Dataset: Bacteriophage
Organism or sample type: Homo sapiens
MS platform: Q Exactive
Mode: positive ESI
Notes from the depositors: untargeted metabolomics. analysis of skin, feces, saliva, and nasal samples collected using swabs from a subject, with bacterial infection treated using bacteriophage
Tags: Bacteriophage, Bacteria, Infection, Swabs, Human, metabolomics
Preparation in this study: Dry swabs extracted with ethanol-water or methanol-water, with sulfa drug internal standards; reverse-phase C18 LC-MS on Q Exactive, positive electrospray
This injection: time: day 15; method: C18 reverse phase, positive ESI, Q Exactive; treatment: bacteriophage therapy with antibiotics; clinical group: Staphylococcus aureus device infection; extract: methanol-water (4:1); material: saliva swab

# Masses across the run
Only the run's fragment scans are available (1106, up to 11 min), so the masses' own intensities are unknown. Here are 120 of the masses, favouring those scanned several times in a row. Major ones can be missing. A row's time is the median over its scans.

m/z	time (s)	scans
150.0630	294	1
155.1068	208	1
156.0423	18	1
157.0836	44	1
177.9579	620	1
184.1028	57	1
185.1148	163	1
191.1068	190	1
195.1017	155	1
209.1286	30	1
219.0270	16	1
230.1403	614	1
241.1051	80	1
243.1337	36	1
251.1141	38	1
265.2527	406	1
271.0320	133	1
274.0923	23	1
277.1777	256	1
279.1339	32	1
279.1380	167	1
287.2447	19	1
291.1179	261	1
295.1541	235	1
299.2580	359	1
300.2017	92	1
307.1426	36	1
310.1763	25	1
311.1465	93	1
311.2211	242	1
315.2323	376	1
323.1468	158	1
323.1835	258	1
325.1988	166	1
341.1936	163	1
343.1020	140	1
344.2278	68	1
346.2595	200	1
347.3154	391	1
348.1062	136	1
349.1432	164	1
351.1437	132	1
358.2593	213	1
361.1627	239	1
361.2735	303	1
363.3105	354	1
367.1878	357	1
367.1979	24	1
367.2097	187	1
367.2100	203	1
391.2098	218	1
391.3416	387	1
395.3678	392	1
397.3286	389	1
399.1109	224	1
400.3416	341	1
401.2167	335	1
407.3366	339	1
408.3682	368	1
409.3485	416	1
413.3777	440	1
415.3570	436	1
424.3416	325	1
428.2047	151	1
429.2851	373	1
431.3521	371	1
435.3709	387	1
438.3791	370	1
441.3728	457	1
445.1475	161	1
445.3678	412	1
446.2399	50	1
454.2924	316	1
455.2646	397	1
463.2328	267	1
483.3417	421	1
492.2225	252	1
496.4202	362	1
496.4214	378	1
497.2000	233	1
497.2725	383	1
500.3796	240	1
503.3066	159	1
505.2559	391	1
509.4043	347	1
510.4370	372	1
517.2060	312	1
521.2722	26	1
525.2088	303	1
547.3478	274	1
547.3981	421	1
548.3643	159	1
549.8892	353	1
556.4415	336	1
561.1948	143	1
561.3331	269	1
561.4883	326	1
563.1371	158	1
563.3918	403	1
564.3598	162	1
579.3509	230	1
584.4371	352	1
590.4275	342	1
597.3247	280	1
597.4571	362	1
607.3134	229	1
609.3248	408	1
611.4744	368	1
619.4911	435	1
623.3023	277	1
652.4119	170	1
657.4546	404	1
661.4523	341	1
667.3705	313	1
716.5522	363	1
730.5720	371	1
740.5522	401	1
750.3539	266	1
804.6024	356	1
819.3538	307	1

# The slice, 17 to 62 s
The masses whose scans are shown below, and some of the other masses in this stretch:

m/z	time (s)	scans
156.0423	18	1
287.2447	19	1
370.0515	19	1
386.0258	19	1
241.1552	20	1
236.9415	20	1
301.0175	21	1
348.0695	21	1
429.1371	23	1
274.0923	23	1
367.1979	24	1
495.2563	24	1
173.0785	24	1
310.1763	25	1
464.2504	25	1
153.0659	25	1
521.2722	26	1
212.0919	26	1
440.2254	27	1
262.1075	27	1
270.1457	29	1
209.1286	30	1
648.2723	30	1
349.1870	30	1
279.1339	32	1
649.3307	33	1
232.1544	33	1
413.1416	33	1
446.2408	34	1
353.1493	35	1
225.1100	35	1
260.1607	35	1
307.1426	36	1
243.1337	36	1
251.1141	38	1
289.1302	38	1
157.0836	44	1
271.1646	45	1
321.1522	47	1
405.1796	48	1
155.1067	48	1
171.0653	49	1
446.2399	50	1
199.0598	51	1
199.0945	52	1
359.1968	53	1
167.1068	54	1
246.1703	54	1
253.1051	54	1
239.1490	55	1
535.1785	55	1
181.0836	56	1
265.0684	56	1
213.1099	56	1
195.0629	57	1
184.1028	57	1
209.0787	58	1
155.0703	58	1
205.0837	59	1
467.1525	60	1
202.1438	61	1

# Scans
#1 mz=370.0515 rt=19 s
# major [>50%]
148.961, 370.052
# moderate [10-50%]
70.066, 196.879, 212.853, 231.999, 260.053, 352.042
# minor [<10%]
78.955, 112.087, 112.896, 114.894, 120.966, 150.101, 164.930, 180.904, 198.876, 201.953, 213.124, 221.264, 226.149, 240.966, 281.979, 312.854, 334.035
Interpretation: Composition C11H18KNNaO9+; not identified further. Another ion of the same compound would help confirm this.

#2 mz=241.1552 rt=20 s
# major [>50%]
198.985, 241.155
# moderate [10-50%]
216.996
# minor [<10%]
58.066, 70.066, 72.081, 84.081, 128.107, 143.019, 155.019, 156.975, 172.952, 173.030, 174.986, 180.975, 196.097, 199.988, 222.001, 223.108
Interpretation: Ion formula probably C12H21N2O3+. The call may need more than this one scan.

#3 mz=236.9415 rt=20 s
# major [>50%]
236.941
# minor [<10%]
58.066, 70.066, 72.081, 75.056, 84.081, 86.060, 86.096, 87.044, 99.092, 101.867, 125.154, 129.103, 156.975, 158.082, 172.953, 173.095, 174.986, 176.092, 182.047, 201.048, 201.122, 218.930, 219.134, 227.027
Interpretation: Reads as inorganic or metal-containing ion. A better scan would help confirm this.

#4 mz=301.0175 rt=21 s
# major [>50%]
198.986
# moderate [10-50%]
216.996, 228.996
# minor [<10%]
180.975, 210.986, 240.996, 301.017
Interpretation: Reads as inorganic or metal-containing ion. A better scan would help confirm this.

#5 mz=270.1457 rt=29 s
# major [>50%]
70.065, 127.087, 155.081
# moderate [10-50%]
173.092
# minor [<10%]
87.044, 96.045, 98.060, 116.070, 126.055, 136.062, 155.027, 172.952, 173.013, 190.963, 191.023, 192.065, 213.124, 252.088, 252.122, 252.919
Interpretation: [M+H]+ of C12H19N3O4; probably Gly-Pro-Pro, NCC(=O)N1CCCC1C(=O)N1CCCC1C(=O)O or a near isomer. Likely class: Polypeptides.
Peaks:
213.124 C10H17N2O3+ (C2H3NO lost)
173.092 C7H13N2O3+ (C5H7NO lost)
155.081 C7H11N2O2+
127.087 C6H11N2O+
126.055 C6H8NO2+
98.060 C5H8NO+
96.045 C5H6NO+
87.044 C4H7O2+
70.065 C4H8N+

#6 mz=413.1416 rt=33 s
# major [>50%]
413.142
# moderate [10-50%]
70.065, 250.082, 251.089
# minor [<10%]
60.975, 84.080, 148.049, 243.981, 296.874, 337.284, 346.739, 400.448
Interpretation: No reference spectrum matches. Formula: undetermined. Precursor loses C6H10O5 to 251.089. By mass alone: 84.080 C5H10N+, 70.065 C4H8N+.

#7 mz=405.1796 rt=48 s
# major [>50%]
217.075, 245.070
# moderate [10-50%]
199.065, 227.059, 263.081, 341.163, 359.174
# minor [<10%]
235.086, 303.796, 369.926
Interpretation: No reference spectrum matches. Formula candidates: C15H35O8P2+, score 0.17. Precursor loses CH2O2 to 359.174, CH2O2 + H2O to 341.163.

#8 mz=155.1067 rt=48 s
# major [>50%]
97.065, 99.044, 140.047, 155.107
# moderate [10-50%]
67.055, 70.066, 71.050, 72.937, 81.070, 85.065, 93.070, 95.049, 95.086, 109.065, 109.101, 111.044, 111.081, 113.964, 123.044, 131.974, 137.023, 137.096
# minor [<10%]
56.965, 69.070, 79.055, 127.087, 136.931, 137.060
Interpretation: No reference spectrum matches. Formula: undetermined. Precursor loses H2O to 137.096, C2H6O to 109.065, C4H8 to 99.044, C2H4O2 to 95.086. By mass alone: 137.096 C9H13O+, 127.087 C6H11N2O+, 111.081 C7H11O+, 111.044 C6H7O2+, 109.101 C8H13+, 109.065 C7H9O+, 99.044 C5H7O2+, 97.065 C6H9O+, 95.086 C7H11+, 95.049 C6H7O+, 93.070 C7H9+, 85.065 C5H9O+, 81.070 C6H9+, 79.055 C6H7+, 71.050 C4H7O+, 69.070 C5H9+, 67.055 C5H7+.

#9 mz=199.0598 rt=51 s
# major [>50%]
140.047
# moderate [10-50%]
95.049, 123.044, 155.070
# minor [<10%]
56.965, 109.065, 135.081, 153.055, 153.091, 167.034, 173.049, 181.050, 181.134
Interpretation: [M+H]+ of C9H10O5, probably Syringic acid, COc1cc(C(=O)O)cc(OC)c1O. Likely class: Benzene and substituted derivatives.
Candidates for C9H10O5 [M+H]+, with the chance of each:
Syringic acid, COc1cc(C(=O)O)cc(OC)c1O: 80%
other: 20%
Peaks:
181.050 C9H9O4+ (H2O lost)
155.070 C8H11O3+ (CO2 lost)
140.047 C7H8O3+•
123.044 C7H7O2+ (C2H4O3 lost)
95.049 C6H7O+

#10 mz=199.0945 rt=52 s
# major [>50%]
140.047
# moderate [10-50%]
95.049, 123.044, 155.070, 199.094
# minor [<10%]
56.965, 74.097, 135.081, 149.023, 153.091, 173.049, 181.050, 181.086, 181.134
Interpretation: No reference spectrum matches. Formula: undetermined. By mass alone: 155.070 C8H11O3+, 123.044 C7H7O2+.

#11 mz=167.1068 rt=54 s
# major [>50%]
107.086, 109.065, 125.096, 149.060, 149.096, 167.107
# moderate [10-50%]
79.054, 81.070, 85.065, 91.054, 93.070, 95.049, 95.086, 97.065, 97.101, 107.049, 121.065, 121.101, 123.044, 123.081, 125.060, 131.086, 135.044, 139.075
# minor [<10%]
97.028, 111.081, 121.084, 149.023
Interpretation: Likely formula C10H14O2 ([M+H]+, ion C10H15O2+).
Peaks:
167.107 C10H15O2+ (precursor)
149.096 C10H13O+ (H2O lost)
139.075 C8H11O2+ (C2H4 lost)
131.086 C10H11+ (2 H2O lost)
125.096 C8H13O+ (C2H2O lost)
125.060 C7H9O2+ (C3H6 lost)
123.081 C8H11O+ (C2H4O lost)
123.044 C7H7O2+ (C3H8 lost)
121.101 C9H13+ (CH2O2 lost)
121.065 C8H9O+ (C2H6O lost)
111.081 C7H11O+ (C3H4O lost)
109.065 C7H9O+ (C3H6O lost)
107.086 C8H11+ (C2H4O2 lost)
107.049 C7H7O+ (C3H8O lost)
97.101 C7H13+ (C3H2O2 lost)
97.065 C6H9O+ (C4H6O lost)
97.028 C5H5O2+ (C5H10 lost)
95.086 C7H11+ (C3H4O2 lost)
95.049 C6H7O+ (C4H8O lost)
93.070 C7H9+ (C3H6O2 lost)
91.054 C7H7+ (C3H8O2 lost)
85.065 C5H9O+ (C5H6O lost)
81.070 C6H9+ (C4H6O2 lost)
79.054 C6H7+ (C4H8O2 lost)

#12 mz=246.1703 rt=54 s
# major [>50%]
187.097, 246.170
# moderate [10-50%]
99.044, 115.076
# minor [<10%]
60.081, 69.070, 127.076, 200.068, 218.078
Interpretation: Likely formula C12H24NO4 ([M]+, ion C12H24NO4+). Likely class: Organonitrogen compounds.
Peaks:
246.170 C12H24NO4+ (precursor)
187.097 C9H15O4+ (C3H9N lost)
127.076 C7H11O2+
115.076 C6H11O2+
99.044 C5H7O2+
69.070 C5H9+
60.081 C3H10N+

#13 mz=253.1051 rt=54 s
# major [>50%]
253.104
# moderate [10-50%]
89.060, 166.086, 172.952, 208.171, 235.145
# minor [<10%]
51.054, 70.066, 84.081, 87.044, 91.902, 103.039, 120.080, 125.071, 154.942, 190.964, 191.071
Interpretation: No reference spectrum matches. Formula: undetermined. By mass alone: 125.071 C6H9N2O+, 120.080 C8H10N+, 103.039 C4H7O3+, 89.060 C4H9O2+, 87.044 C4H7O2+, 84.081 C5H10N+, 70.066 C4H8N+.

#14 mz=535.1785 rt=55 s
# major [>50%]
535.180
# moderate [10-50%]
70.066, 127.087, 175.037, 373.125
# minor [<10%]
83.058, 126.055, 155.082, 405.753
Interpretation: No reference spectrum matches. Formula: undetermined. Precursor loses C6H10O5 to 373.125. By mass alone: 155.082 C7H11N2O2+, 127.087 C6H11N2O+, 126.055 C6H8NO2+, 70.066 C4H8N+.

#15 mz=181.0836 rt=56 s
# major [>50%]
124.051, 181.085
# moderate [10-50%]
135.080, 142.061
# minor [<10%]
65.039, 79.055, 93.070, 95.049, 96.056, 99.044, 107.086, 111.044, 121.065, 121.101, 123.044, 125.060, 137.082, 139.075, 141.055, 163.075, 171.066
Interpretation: Ion formula probably C10H13O3+.

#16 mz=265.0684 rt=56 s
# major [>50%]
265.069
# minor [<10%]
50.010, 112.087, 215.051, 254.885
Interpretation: Composition C11H14NaO6+; not identified further. Another ion of the same compound would help confirm this.

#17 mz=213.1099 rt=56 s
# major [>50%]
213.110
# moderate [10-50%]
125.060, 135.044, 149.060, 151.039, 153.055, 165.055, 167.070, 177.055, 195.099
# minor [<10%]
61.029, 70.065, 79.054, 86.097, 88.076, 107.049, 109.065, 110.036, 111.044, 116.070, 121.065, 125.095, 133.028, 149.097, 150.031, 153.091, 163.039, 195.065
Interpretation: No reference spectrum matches. Formula: undetermined. Precursor loses H2O to 195.099. By mass alone: 153.055 C8H9O3+, 107.049 C7H7O+, 88.076 C4H10NO+, 70.065 C4H8N+, 61.029 C2H5O2+.

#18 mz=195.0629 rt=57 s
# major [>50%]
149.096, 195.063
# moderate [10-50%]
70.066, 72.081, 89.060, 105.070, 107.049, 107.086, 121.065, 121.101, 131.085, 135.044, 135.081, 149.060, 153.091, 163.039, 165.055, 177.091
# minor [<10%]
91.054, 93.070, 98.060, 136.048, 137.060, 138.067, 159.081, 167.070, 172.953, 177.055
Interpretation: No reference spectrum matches. Formula: undetermined. By mass alone: 138.067 C6H8N3O+, 93.070 C7H9+, 89.060 C4H9O2+.

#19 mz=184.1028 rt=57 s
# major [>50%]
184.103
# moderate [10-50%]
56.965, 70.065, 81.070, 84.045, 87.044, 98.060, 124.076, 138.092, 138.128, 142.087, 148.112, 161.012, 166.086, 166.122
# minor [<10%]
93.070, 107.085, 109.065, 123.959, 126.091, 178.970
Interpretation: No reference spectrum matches. Formula: undetermined. By mass alone: 138.128 C9H16N+, 107.085 C8H11+.

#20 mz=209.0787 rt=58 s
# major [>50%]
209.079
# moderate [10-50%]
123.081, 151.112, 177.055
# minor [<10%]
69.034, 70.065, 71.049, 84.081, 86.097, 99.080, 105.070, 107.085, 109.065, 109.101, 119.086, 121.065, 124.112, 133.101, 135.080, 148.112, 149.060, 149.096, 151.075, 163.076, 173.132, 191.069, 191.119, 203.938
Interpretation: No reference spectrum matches. Formula: undetermined. Precursor loses H2O to 191.069. By mass alone: 135.080 C9H11O+, 123.081 C8H11O+, 109.101 C8H13+, 109.065 C7H9O+, 107.085 C8H11+, 99.080 C6H11O+, 71.049 C4H7O+, 70.065 C4H8N+, 69.034 C4H5O+.

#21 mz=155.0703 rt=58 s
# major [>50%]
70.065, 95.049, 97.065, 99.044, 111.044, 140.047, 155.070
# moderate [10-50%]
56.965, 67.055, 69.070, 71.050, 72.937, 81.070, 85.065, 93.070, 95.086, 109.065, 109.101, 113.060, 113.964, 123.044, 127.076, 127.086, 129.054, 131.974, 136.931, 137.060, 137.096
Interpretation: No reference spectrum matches. Formula: undetermined. Precursor loses CH4O to 123.044, CH2O2 to 109.065, C2H4O2 to 95.049, C2H2O3 to 81.070. By mass alone: 123.044 C7H7O2+, 113.060 C6H9O2+, 111.044 C6H7O2+, 109.065 C7H9O+, 99.044 C5H7O2+, 97.065 C6H9O+, 95.086 C7H11+, 95.049 C6H7O+, 93.070 C7H9+, 85.065 C5H9O+, 81.070 C6H9+, 71.050 C4H7O+, 69.070 C5H9+, 67.055 C5H7+.

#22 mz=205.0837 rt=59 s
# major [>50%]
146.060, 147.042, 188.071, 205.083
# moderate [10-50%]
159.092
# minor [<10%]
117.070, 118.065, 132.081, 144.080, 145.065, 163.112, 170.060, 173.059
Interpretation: Ion formula probably C10H14NaO3+. A better scan would help confirm this.

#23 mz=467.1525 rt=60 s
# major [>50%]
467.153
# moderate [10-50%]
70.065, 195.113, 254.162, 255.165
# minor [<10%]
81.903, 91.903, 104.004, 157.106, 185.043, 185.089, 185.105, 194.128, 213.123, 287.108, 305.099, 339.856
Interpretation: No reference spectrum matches. Formula: undetermined. Precursor loses C6H10O5 to 305.099. By mass alone: 70.065 C4H8N+.

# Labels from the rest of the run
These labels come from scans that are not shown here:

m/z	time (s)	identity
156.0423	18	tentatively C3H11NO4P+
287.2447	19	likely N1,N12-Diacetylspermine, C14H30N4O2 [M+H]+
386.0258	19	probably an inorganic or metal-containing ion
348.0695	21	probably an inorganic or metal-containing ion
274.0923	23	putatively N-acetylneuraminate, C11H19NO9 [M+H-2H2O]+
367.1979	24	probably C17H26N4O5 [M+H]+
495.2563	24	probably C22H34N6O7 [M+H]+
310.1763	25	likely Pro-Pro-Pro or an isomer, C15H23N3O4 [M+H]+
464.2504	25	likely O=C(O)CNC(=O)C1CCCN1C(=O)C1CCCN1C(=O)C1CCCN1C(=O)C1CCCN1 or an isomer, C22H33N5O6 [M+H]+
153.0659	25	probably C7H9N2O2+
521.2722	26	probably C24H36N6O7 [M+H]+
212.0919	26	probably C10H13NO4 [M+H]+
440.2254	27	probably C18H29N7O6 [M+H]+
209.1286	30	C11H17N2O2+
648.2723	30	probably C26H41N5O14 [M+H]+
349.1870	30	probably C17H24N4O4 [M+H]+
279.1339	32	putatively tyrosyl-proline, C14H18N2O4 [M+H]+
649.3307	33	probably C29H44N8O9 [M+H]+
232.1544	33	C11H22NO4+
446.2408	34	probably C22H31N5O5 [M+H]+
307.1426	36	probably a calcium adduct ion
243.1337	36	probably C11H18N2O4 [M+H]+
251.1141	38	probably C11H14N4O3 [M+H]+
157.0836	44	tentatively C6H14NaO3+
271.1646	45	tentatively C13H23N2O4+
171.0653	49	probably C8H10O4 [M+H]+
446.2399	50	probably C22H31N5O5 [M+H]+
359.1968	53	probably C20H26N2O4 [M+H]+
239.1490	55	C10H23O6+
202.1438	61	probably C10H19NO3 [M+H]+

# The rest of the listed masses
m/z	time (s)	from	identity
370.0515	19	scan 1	probably C11H18KNNaO9+
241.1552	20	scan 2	tentatively C12H21N2O3+
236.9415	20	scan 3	probably an inorganic or metal-containing ion
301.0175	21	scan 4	probably an inorganic or metal-containing ion
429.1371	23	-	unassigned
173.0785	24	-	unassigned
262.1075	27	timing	probably [M+H-NH3]+ of the molecule that gives 279.1339 (putatively tyrosyl-proline)
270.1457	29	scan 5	likely Gly-Pro-Pro or an isomer, C12H19N3O4 [M+H]+
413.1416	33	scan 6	unassigned
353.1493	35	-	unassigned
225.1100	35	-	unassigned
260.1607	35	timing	probably [M+NH4]+ of the molecule that gives 243.1337 (C11H18N2O4)
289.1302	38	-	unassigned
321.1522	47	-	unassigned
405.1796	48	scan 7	unassigned
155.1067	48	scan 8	unassigned
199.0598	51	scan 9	likely Syringic acid, C9H10O5 [M+H]+
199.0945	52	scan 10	unassigned
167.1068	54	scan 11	probably C10H14O2 [M+H]+
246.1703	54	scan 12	probably C12H24NO4 [M]+
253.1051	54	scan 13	unassigned
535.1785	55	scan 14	unassigned
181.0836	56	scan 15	tentatively C10H13O3+
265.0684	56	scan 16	probably C11H14NaO6+
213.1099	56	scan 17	unassigned
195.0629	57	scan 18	unassigned
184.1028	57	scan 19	unassigned
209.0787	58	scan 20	unassigned
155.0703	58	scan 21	unassigned
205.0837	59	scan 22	tentatively C10H14NaO3+
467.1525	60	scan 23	unassigned

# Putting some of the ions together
- At 32 s, 2 masses probably come from one molecule, putatively tyrosyl-proline (C14H18N2O4): 279.1339 [M+H]+ and 262.1075 [M+H-NH3]+.
- At 36 s, 2 masses probably come from one molecule, C11H18N2O4: 243.1337 [M+H]+ and 260.1607 [M+NH4]+.